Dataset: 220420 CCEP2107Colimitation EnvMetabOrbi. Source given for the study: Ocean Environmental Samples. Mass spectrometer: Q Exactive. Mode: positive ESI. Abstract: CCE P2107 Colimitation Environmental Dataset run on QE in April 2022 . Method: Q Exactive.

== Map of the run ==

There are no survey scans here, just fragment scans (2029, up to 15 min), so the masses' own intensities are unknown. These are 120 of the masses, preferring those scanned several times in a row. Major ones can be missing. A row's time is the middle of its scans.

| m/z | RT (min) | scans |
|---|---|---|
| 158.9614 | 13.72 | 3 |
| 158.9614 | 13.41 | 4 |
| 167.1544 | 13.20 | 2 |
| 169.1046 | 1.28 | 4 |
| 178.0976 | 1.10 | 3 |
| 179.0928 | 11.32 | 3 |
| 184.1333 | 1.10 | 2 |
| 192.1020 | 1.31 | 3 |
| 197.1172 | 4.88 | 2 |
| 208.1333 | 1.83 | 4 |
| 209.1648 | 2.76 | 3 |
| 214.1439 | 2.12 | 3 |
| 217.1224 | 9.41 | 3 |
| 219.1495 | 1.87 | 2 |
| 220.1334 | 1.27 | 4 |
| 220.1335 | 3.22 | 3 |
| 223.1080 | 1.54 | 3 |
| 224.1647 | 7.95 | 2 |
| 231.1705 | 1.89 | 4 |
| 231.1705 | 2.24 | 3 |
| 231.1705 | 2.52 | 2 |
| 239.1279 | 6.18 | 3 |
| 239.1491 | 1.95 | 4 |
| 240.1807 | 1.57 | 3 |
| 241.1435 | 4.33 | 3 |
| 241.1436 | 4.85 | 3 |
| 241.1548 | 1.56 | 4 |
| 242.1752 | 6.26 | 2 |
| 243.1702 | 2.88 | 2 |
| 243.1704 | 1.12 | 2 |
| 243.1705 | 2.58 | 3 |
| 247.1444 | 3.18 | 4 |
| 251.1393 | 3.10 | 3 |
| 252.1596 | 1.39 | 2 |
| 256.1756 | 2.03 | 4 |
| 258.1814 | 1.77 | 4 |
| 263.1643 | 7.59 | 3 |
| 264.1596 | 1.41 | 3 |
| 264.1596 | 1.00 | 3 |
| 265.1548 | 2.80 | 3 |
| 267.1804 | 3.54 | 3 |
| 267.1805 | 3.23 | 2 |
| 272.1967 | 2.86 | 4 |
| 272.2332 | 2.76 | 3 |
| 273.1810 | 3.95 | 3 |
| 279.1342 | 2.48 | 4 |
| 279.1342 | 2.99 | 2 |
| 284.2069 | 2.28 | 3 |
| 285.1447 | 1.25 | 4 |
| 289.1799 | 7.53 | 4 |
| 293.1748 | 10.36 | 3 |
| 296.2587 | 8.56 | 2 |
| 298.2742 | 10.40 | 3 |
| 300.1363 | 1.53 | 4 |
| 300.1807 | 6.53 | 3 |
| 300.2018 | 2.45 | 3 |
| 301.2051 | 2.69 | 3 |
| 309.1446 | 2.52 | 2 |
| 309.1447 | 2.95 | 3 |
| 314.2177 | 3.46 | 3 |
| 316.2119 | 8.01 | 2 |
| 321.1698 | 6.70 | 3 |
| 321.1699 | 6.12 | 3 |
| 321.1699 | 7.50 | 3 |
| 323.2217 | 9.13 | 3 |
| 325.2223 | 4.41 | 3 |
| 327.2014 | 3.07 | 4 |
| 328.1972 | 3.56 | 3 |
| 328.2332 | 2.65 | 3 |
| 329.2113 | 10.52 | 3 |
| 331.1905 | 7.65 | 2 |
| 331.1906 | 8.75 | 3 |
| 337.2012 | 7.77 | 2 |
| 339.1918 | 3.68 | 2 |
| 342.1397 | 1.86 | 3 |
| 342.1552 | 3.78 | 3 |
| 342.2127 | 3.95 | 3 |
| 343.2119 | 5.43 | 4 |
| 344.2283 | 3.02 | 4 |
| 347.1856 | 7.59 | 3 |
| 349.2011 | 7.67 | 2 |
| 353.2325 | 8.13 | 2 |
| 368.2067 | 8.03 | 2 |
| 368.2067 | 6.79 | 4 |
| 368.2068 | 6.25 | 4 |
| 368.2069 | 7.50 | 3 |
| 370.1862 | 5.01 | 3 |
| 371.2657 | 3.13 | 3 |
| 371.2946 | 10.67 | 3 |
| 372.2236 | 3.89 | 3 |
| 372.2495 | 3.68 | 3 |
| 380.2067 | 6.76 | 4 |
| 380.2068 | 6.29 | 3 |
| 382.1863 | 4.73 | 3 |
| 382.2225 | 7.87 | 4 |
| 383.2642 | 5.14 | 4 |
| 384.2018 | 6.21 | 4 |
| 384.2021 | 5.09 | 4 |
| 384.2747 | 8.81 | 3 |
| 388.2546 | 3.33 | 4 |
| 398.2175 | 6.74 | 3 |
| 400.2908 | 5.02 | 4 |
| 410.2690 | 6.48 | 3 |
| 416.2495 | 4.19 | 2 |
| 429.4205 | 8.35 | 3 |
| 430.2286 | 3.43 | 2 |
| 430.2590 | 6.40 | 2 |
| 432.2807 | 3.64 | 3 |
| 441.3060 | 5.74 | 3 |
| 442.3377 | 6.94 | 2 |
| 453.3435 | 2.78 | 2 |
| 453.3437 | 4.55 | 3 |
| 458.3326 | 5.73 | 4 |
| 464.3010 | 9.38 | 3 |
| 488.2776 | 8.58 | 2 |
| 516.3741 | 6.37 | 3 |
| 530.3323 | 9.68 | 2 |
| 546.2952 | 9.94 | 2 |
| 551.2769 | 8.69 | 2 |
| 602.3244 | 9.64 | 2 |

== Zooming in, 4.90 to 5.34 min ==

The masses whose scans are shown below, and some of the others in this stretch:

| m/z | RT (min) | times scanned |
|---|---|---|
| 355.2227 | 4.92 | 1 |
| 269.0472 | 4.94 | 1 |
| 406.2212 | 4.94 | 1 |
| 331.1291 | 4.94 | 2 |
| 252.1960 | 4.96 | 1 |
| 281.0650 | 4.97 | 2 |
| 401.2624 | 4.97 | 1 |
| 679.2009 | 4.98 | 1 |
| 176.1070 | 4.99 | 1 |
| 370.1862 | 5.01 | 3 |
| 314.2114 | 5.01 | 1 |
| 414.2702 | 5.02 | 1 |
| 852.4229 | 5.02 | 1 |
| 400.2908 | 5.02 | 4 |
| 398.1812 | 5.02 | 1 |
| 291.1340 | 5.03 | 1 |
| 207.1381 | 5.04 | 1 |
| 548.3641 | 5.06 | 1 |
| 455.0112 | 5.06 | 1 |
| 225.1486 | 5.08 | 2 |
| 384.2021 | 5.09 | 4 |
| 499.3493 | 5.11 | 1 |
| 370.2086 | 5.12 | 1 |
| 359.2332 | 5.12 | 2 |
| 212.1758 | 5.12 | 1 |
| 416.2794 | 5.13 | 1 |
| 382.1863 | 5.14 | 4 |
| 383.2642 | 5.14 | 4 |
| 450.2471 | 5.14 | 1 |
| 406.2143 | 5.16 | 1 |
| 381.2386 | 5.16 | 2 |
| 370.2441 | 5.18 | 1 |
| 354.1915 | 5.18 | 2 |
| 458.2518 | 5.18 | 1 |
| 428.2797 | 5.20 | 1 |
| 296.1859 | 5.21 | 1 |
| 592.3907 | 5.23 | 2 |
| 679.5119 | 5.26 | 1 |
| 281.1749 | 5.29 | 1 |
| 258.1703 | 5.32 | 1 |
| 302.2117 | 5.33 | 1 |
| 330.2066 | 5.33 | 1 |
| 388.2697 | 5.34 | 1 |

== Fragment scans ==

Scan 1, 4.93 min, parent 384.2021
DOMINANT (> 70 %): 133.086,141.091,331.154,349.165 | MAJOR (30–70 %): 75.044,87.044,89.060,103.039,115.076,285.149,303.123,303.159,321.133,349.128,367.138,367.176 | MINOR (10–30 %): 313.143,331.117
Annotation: Ion C19H30NO7+, likely [M+NH4]+ of C19H26O7; structure open. (p = 0.96).
Peak formulas, by exact mass:
  367.176 C19H27O7+ (NH3 lost)
  349.165 C19H25O6+ (H2O + NH3 lost)
  331.154 C19H23O5+ (2 H2O + NH3 lost)
  321.133 C17H21O6+
  313.143 C19H21O4+
  303.159 C18H23O4+
  303.123 C17H19O5+
  285.149 C18H21O3+
  141.091 C8H13O2+
  115.076 C6H11O2+
  103.039 C4H7O3+
  89.060 C4H9O2+
  87.044 C4H7O2+
  75.044 C3H7O2+

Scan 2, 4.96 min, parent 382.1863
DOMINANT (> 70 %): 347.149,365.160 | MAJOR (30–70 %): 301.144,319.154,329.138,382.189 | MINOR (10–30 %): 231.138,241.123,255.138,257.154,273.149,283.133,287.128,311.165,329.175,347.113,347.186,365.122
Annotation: Composition C19H28NO7+; not identified further. (p = 1.00).
Peak formulas, by exact mass:
  382.189 C19H28NO7+ precursor
  365.160 C19H25O7+ (NH3 lost)
  347.149 C19H23O6+ (H2O + NH3 lost)
  329.138 C19H21O5+ (2 H2O + NH3 lost)
  319.154 C18H23O5+ (CH5NO2 lost)
  301.144 C18H21O4+
  287.128 C17H19O4+
  283.133 C18H19O3+
  273.149 C17H21O3+
  257.154 C17H21O2+
  255.138 C17H19O2+
  241.123 C16H17O2+
  231.138 C15H19O2+

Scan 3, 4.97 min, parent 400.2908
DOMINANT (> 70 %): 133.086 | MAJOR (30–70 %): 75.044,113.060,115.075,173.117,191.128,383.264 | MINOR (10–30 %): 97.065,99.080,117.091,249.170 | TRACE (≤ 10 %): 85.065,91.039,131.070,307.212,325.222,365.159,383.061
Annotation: [M+NH4]+ of C18H38O8; a weak lead is CC(O)COC(C)COCC(COCC(C)OC(C)CO)OCC(C)O or something close to it. (p = 0.50).
Peak formulas, by exact mass:
  383.264 C18H39O8+ (NH3 lost)
  325.222 C15H33O7+ (C3H9NO lost)
  307.212 C15H31O6+
  191.128 C9H19O4+
  173.117 C9H17O3+
  131.070 C6H11O3+
  117.091 C6H13O2+
  115.075 C6H11O2+
  113.060 C6H9O2+
  99.080 C6H11O+
  97.065 C6H9O+
  91.039 C3H7O3+
  85.065 C5H9O+
  75.044 C3H7O2+

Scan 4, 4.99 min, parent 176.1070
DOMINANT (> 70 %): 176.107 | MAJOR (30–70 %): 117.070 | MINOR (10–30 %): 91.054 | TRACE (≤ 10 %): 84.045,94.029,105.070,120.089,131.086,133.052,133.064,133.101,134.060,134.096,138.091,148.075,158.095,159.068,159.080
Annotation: Ion C11H14NO+, likely [M+H]+ of C11H13NO; structure open. (p = 0.91).
Peak formulas, by exact mass:
  176.107 C11H14NO+ precursor
  159.080 C11H11O+ (NH3 lost)
  148.075 C9H10NO+ (C2H4 lost)
  138.091 C8H12NO+ (C3H2 lost)
  134.096 C9H12N+ (C2H2O lost)
  134.060 C8H8NO+ (C3H6 lost)
  133.064 C9H9O+ (C2H5N lost)
  131.086 C10H11+ (CH3NO lost)
  117.070 C9H9+ (C2H5NO lost)
  105.070 C8H9+ (C3H5NO lost)
  94.029 C5H4NO+ (C6H10 lost)
  91.054 C7H7+ (C4H7NO lost)
  84.045 C4H6NO+ (C7H8 lost)
Structure candidates, most likely first:
  O=C1CCC(Cc2ccccc2)N1 as [M+H]+ (10%)
  4-amino-5-phenylpentanoic acid, NC(CCC(=O)O)Cc1ccccc1 as [M+H-H2O]+ (3%)
  not listed (87%)

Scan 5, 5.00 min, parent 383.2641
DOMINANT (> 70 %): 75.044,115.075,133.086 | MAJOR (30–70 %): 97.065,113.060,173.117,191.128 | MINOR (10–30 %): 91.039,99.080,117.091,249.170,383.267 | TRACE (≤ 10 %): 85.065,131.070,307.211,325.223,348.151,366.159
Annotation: Ion C18H39O8+, likely [M+H]+ of C18H38O8; structure open. (p = 0.95). Class: Organooxygen compounds.
Peak formulas, by exact mass:
  383.267 C18H39O8+ precursor
  325.223 C15H33O7+ (C3H6O lost)
  307.211 C15H31O6+ (C3H8O2 lost)
  249.170 C12H25O5+
  191.128 C9H19O4+
  173.117 C9H17O3+
  131.070 C6H11O3+
  117.091 C6H13O2+
  115.075 C6H11O2+
  113.060 C6H9O2+
  99.080 C6H11O+
  97.065 C6H9O+
  91.039 C3H7O3+
  85.065 C5H9O+
  75.044 C3H7O2+

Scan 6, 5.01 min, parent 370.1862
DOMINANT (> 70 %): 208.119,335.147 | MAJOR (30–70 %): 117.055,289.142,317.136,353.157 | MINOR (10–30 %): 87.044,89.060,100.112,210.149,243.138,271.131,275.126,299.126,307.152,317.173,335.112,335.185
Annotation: Composition C18H28NO7+; not identified further. This scan alone may not settle the call.

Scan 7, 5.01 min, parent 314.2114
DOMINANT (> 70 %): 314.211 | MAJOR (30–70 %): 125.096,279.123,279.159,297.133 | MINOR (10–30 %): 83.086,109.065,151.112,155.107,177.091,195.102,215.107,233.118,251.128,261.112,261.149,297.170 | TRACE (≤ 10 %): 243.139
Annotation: Fragments with one fitting formula: 155.107 C9H15O2+, 151.112 C10H15O+, 125.096 C8H13O+, 109.065 C7H9O+, 83.086 C6H11+.

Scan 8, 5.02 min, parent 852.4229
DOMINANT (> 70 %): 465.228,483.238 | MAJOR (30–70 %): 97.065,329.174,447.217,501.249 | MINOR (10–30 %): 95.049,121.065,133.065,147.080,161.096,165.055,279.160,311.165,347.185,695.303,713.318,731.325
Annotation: Fragments with one fitting formula: 121.065 C8H9O+, 97.065 C6H9O+, 95.049 C6H7O+.

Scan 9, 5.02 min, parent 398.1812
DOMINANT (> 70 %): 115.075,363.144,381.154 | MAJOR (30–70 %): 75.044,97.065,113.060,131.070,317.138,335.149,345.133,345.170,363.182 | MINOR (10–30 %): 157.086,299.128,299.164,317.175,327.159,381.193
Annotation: Ion C19H28NO8+, likely [M+NH4]+ of C19H24O8; structure open. (p = 0.97).
Peak formulas, by exact mass:
  381.154 C19H25O8+ (NH3 lost)
  363.144 C19H23O7+ (H2O + NH3 lost)
  345.133 C19H21O6+ (2 H2O + NH3 lost)
  335.149 C18H23O6+ (CH5NO2 lost)
  317.138 C18H21O5+
  299.128 C18H19O4+
  157.086 C8H13O3+
  131.070 C6H11O3+
  115.075 C6H11O2+
  113.060 C6H9O2+
  97.065 C6H9O+
  75.044 C3H7O2+

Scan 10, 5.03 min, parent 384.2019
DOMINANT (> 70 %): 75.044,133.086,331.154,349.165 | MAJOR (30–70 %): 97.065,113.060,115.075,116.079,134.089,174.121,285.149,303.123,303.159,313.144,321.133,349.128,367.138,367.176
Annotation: Ion C19H30NO7+, likely [M+NH4]+ of C19H26O7; structure open. (p = 0.99).
Peak formulas, by exact mass:
  367.176 C19H27O7+ (NH3 lost)
  349.165 C19H25O6+ (H2O + NH3 lost)
  331.154 C19H23O5+ (2 H2O + NH3 lost)
  321.133 C17H21O6+
  313.144 C19H21O4+
  303.159 C18H23O4+
  303.123 C17H19O5+
  285.149 C18H21O3+
  115.075 C6H11O2+
  113.060 C6H9O2+
  97.065 C6H9O+
  75.044 C3H7O2+

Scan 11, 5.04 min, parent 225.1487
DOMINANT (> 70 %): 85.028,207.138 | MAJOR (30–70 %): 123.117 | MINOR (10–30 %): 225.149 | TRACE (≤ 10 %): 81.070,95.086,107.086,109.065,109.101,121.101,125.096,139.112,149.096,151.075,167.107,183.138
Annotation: Ion C13H21O3+, likely [M+H]+ of C13H20O3; structure open. (p = 0.96).
Peak formulas, by exact mass:
  225.149 C13H21O3+ precursor
  207.138 C13H19O2+ (H2O lost)
  167.107 C10H15O2+ (C3H6O lost)
  151.075 C9H11O2+ (C4H10O lost)
  149.096 C10H13O+ (C3H8O2 lost)
  139.112 C9H15O+ (C4H6O2 lost)
  125.096 C8H13O+
  123.117 C9H15+
  107.086 C8H11+
  85.028 C4H5O2+

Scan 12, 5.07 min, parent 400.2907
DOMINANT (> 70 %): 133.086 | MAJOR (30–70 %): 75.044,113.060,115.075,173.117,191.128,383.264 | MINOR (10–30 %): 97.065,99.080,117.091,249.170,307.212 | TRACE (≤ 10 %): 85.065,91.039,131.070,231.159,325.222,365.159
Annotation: Ion C18H42NO8+, likely [M+NH4]+ of C18H38O8; structure open. (p = 0.94).
Peak formulas, by exact mass:
  383.264 C18H39O8+ (NH3 lost)
  325.222 C15H33O7+ (C3H9NO lost)
  307.212 C15H31O6+
  191.128 C9H19O4+
  173.117 C9H17O3+
  131.070 C6H11O3+
  117.091 C6H13O2+
  115.075 C6H11O2+
  113.060 C6H9O2+
  99.080 C6H11O+
  97.065 C6H9O+
  91.039 C3H7O3+
  85.065 C5H9O+
  75.044 C3H7O2+
Structure candidates for C18H38O8 [M+NH4]+, most likely first:
  CC(CO)OCC(C)OCC(C)OCC(C)OCC(C)OCC(O)CO (in silico) (7%)
  CC(O)COC(C)COC(C)COC(C)COC(C)COCC(O)CO (in silico) (4%)
  not listed (89%)

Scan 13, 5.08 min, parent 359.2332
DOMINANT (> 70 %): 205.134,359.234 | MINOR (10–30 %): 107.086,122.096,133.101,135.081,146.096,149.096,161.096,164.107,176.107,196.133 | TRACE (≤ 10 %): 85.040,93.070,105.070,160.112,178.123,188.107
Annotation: Composition C21H31N2O3+; not identified further. (p = 0.93).
Peak formulas, by exact mass:
  359.234 C21H31N2O3+ precursor
  205.134 C12H17N2O+
  196.133 C11H18NO2+
  188.107 C12H14NO+
  178.123 C11H16NO+
  176.107 C11H14NO+
  164.107 C10H14NO+
  161.096 C11H13O+
  160.112 C11H14N+
  149.096 C10H13O+
  146.096 C10H12N+
  135.081 C9H11O+
  122.096 C8H12N+
  107.086 C8H11+
  105.070 C8H9+
  93.070 C7H9+
  85.040 C3H5N2O+

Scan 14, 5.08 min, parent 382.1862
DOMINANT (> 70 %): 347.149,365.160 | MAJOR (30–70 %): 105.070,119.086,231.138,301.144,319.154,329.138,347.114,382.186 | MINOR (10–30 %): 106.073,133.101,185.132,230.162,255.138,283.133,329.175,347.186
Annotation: Ion C19H28NO7+, likely [M+NH4]+ of C19H24O7; structure open. (p = 0.93).
Peak formulas, by exact mass:
  382.186 C19H28NO7+ precursor
  365.160 C19H25O7+ (NH3 lost)
  347.149 C19H23O6+ (H2O + NH3 lost)
  329.138 C19H21O5+ (2 H2O + NH3 lost)
  319.154 C18H23O5+ (CH5NO2 lost)
  301.144 C18H21O4+
  283.133 C18H19O3+
  255.138 C17H19O2+
  231.138 C15H19O2+
  185.132 C14H17+
  119.086 C9H11+
  105.070 C8H9+

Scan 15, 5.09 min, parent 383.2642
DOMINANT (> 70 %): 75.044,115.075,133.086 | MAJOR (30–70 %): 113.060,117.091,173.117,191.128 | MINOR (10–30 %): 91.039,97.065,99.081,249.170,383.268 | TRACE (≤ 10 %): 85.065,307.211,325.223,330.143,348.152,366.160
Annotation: Ion C18H39O8+, likely [M+H]+ of C18H38O8; structure open. (p = 0.87).
Peak formulas, by exact mass:
  383.268 C18H39O8+ precursor
  325.223 C15H33O7+ (C3H6O lost)
  307.211 C15H31O6+ (C3H8O2 lost)
  249.170 C12H25O5+
  191.128 C9H19O4+
  173.117 C9H17O3+
  117.091 C6H13O2+
  115.075 C6H11O2+
  113.060 C6H9O2+
  99.081 C6H11O+
  97.065 C6H9O+
  91.039 C3H7O3+
  85.065 C5H9O+
  75.044 C3H7O2+

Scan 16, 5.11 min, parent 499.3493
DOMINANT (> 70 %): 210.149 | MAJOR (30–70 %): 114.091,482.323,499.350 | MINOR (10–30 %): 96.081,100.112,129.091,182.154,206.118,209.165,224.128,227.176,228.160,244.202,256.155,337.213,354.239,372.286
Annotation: Ion C25H47N4O6+, likely [M+H]+ of C25H46N4O6; structure open. (p = 1.00). Class: Fatty Acyls.
Peak formulas, by exact mass:
  499.350 C25H47N4O6+ precursor
  482.323 C25H44N3O6+ (NH3 lost)
  372.286 C19H38N3O4+
  354.239 C18H32N3O4+
  337.213 C18H29N2O4+
  256.155 C13H22NO4+
  244.202 C12H26N3O2+
  228.160 C12H22NO3+
  227.176 C12H23N2O2+
  224.128 C12H18NO3+
  210.149 C12H20NO2+
  209.165 C12H21N2O+
  206.118 C12H16NO2+
  182.154 C11H20NO+
  129.091 C7H13O2+
  114.091 C6H12NO+
  100.112 C6H14N+
  96.081 C6H10N+

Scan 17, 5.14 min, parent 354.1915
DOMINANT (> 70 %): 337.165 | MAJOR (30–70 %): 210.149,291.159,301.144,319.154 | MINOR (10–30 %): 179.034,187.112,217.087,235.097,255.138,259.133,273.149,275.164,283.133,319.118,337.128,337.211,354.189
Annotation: Composition C18H28NO6+; not identified further. (p = 1.00).
Peak formulas, by exact mass:
  354.189 C18H28NO6+ precursor
  337.165 C18H25O6+ (NH3 lost)
  319.154 C18H23O5+ (H2O + NH3 lost)
  301.144 C18H21O4+ (2 H2O + NH3 lost)
  291.159 C17H23O4+ (CH5NO2 lost)
  283.133 C18H19O3+
  275.164 C17H23O3+ (CH5NO3 lost)
  273.149 C17H21O3+
  259.133 C16H19O3+
  255.138 C17H19O2+
  235.097 C13H15O4+
  210.149 C12H20NO2+
  187.112 C13H15O+
  179.034 C9H7O4+

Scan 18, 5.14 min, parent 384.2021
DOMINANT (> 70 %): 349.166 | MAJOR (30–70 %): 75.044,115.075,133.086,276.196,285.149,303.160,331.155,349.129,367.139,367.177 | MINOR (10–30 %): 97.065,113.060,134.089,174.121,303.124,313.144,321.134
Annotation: Composition C19H30NO7+; not identified further. (p = 1.00).
Peak formulas, by exact mass:
  331.155 C19H23O5+ (2 H2O + NH3 lost)
  321.134 C17H21O6+
  313.144 C19H21O4+
  303.160 C18H23O4+
  303.124 C17H19O5+
  285.149 C18H21O3+
  276.196 C17H26NO2+
  115.075 C6H11O2+
  113.060 C6H9O2+
  97.065 C6H9O+
  75.044 C3H7O2+

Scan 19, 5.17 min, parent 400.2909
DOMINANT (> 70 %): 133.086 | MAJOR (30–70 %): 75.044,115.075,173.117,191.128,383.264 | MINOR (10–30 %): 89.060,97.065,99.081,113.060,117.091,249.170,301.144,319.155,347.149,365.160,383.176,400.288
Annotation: [M+NH4]+ of C18H38O8; a weak lead is CC(O)COC(C)COCC(COCC(C)OC(C)CO)OCC(C)O or something close to it. (p = 0.50).
Peak formulas, by exact mass:
  400.288 C18H42NO8+ precursor
  383.264 C18H39O8+ (NH3 lost)
  191.128 C9H19O4+
  173.117 C9H17O3+
  117.091 C6H13O2+
  115.075 C6H11O2+
  113.060 C6H9O2+
  99.081 C6H11O+
  97.065 C6H9O+
  89.060 C4H9O2+
  75.044 C3H7O2+

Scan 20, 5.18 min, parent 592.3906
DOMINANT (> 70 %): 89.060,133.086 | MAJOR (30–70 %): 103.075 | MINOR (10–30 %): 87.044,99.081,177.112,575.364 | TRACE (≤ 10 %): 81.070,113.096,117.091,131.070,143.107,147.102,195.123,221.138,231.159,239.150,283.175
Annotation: Ion C26H58NO13+, likely [M+NH4]+ of C26H54O13; structure open. (p = 0.98). Class: Organooxygen compounds.
Peak formulas, by exact mass:
  575.364 C26H55O13+ (NH3 lost)
  239.150 C10H23O6+
  177.112 C8H17O4+
  147.102 C7H15O3+
  143.107 C8H15O2+
  131.070 C6H11O3+
  103.075 C5H11O2+
  99.081 C6H11O+
  89.060 C4H9O2+
  87.044 C4H7O2+
  81.070 C6H9+

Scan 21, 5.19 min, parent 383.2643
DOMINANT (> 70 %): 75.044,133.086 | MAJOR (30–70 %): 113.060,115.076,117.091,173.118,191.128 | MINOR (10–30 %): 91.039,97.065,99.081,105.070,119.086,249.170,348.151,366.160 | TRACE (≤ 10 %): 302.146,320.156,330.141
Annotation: Ion C18H39O8+, likely [M+H]+ of C18H38O8; structure open. (p = 0.88).
Peak formulas, by exact mass:
  249.170 C12H25O5+
  191.128 C9H19O4+
  173.118 C9H17O3+
  119.086 C9H11+
  117.091 C6H13O2+
  115.076 C6H11O2+
  113.060 C6H9O2+
  105.070 C8H9+
  99.081 C6H11O+
  97.065 C6H9O+
  91.039 C3H7O3+
  75.044 C3H7O2+

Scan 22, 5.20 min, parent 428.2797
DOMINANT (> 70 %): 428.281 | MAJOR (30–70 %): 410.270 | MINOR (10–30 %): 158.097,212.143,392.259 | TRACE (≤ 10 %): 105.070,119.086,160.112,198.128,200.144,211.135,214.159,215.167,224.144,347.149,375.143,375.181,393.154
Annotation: Tentative composition C26H38NO4+. (p = 0.88).
Peak formulas, by exact mass:
  428.281 C26H38NO4+ precursor
  410.270 C26H36NO3+ (H2O lost)
  392.259 C26H34NO2+ (2 H2O lost)
  224.144 C16H18N+
  215.167 C15H21N+•
  214.159 C15H20N+
  212.143 C15H18N+
  200.144 C14H18N+
  198.128 C14H16N+
  160.112 C11H14N+
  158.097 C11H12N+
  119.086 C9H11+
  105.070 C8H9+

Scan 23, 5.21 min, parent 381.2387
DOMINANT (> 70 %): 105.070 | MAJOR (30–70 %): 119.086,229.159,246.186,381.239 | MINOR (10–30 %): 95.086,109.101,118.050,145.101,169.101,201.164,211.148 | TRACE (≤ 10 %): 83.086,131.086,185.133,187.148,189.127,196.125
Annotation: Tentative formulas, best first: C20H33N2O5+ 0.73. Assuming C20H33N2O5+: fragments: 246.186 C16H24NO+, 229.159 C16H21O+, 201.164 C15H21+, 189.127 C13H17O+, 187.148 C14H19+, 185.133 C14H17+, 169.101 C13H13+, 131.086 C10H11+, 119.086 C9H11+, 118.050 C4H8NO3+, 109.101 C8H13+, 105.070 C8H9+, 95.086 C7H11+, 83.086 C6H11+.

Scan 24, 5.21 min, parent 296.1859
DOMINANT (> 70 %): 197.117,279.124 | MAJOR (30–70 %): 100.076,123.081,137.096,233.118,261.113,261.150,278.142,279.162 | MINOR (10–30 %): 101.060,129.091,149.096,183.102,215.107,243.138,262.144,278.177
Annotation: Mass differences fit H2O + NH3 to 261.150. Fragments with one fitting formula: 149.096 C10H13O+, 137.096 C9H13O+, 129.091 C7H13O2+, 123.081 C8H11O+, 101.060 C5H9O2+, 100.076 C5H10NO+.

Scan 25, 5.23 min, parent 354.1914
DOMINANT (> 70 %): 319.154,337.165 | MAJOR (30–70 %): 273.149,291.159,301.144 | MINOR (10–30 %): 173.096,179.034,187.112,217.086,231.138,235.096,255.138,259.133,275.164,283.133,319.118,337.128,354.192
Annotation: Ion C18H28NO6+, likely [M+NH4]+ of C18H24O6; structure open. (p = 0.97).
Peak formulas, by exact mass:
  354.192 C18H28NO6+ precursor
  337.165 C18H25O6+ (NH3 lost)
  319.154 C18H23O5+ (H2O + NH3 lost)
  301.144 C18H21O4+ (2 H2O + NH3 lost)
  291.159 C17H23O4+ (CH5NO2 lost)
  283.133 C18H19O3+
  275.164 C17H23O3+ (CH5NO3 lost)
  273.149 C17H21O3+
  259.133 C16H19O3+
  255.138 C17H19O2+
  235.096 C13H15O4+
  231.138 C15H19O2+
  187.112 C13H15O+
  179.034 C9H7O4+
  173.096 C12H13O+

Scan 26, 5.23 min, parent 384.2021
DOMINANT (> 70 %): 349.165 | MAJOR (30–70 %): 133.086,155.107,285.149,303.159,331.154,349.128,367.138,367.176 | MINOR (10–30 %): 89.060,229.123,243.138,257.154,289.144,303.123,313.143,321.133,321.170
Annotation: Ion C19H30NO7+, likely [M+NH4]+ of C19H26O7; structure open. (p = 0.92).
Peak formulas, by exact mass:
  367.176 C19H27O7+ (NH3 lost)
  349.165 C19H25O6+ (H2O + NH3 lost)
  331.154 C19H23O5+ (2 H2O + NH3 lost)
  321.170 C18H25O5+ (CH5NO2 lost)
  321.133 C17H21O6+
  313.143 C19H21O4+
  303.159 C18H23O4+
  303.123 C17H19O5+
  289.144 C17H21O4+
  285.149 C18H21O3+
  257.154 C17H21O2+
  243.138 C16H19O2+
  155.107 C9H15O2+
  89.060 C4H9O2+

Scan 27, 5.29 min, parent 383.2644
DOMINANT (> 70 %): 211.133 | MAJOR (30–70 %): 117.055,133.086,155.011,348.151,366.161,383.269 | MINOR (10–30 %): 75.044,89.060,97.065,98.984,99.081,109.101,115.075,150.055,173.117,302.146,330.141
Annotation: Ion C18H39O8+, likely [M+H]+ of C18H38O8; structure open. This scan alone may not settle the call. (p = 0.84).
Peak formulas, by exact mass:
  173.117 C9H17O3+
  117.055 C5H9O3+
  115.075 C6H11O2+
  109.101 C8H13+
  99.081 C6H11O+
  97.065 C6H9O+
  89.060 C4H9O2+
  75.044 C3H7O2+

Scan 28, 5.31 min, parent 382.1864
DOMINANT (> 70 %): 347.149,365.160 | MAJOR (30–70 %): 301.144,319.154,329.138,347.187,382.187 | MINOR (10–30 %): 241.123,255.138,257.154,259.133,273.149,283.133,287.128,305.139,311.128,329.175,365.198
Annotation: Composition C19H28NO7+; not identified further. (p = 1.00).
Peak formulas, by exact mass:
  382.187 C19H28NO7+ precursor
  365.160 C19H25O7+ (NH3 lost)
  347.149 C19H23O6+ (H2O + NH3 lost)
  329.138 C19H21O5+ (2 H2O + NH3 lost)
  319.154 C18H23O5+ (CH5NO2 lost)
  311.128 C19H19O4+
  305.139 C17H21O5+ (C2H7NO2 lost)
  301.144 C18H21O4+
  287.128 C17H19O4+
  283.133 C18H19O3+
  273.149 C17H21O3+
  259.133 C16H19O3+
  257.154 C17H21O2+
  255.138 C17H19O2+
  241.123 C16H17O2+

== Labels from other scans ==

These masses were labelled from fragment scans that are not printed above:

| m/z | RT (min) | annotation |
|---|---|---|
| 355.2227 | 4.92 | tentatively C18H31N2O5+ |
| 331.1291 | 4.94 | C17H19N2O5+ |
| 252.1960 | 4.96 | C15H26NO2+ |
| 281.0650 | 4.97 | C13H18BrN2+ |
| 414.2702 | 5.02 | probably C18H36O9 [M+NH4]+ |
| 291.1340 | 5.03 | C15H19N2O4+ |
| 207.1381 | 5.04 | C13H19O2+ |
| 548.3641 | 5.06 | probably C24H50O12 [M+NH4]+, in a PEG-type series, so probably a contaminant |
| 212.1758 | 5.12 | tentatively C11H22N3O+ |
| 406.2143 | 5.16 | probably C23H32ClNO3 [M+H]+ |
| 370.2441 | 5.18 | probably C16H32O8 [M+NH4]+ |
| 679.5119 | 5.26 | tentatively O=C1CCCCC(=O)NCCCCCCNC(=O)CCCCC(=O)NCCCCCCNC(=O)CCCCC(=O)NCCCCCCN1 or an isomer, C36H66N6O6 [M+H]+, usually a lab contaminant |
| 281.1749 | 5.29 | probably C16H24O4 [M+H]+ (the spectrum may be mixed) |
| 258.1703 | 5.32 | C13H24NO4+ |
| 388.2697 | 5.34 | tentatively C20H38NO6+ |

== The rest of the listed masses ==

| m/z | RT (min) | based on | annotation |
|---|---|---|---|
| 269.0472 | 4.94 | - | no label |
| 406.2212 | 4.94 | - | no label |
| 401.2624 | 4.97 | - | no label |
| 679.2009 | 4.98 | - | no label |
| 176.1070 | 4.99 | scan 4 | probably C11H13NO [M+H]+ |
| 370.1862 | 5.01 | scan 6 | probably C18H28NO7+ |
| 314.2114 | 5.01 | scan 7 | no label |
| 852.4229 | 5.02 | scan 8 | no label |
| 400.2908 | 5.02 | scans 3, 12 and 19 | tentatively CC(O)COC(C)COCC(COCC(C)OC(C)CO)OCC(C)O or an isomer, C18H38O8 [M+NH4]+, usually a lab contaminant |
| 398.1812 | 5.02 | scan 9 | probably C19H24O8 [M+NH4]+ |
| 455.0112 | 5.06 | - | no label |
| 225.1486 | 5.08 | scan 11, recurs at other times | probably C13H20O3 [M+H]+ (perhaps background, or a peak's tail) |
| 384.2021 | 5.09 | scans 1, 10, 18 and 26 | probably C19H26O7 [M+NH4]+ |
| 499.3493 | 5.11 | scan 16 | probably C25H46N4O6 [M+H]+ |
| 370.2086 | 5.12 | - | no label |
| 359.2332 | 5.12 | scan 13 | C21H31N2O3+ |
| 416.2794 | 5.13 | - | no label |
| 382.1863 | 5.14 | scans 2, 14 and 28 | probably C19H24O7 [M+NH4]+ |
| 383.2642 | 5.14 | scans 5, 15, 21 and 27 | probably C18H38O8 [M+H]+ |
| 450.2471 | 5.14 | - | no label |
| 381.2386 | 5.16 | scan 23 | no label |
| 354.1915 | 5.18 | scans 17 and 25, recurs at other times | probably C18H24O6 [M+NH4]+ (perhaps background, or a peak's tail) |
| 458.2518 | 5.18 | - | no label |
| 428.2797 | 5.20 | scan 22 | tentatively C26H38NO4+ |
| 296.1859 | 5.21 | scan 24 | no label |
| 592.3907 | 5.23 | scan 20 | probably C26H54O13 [M+NH4]+, in a PEG-type series, so probably a contaminant |
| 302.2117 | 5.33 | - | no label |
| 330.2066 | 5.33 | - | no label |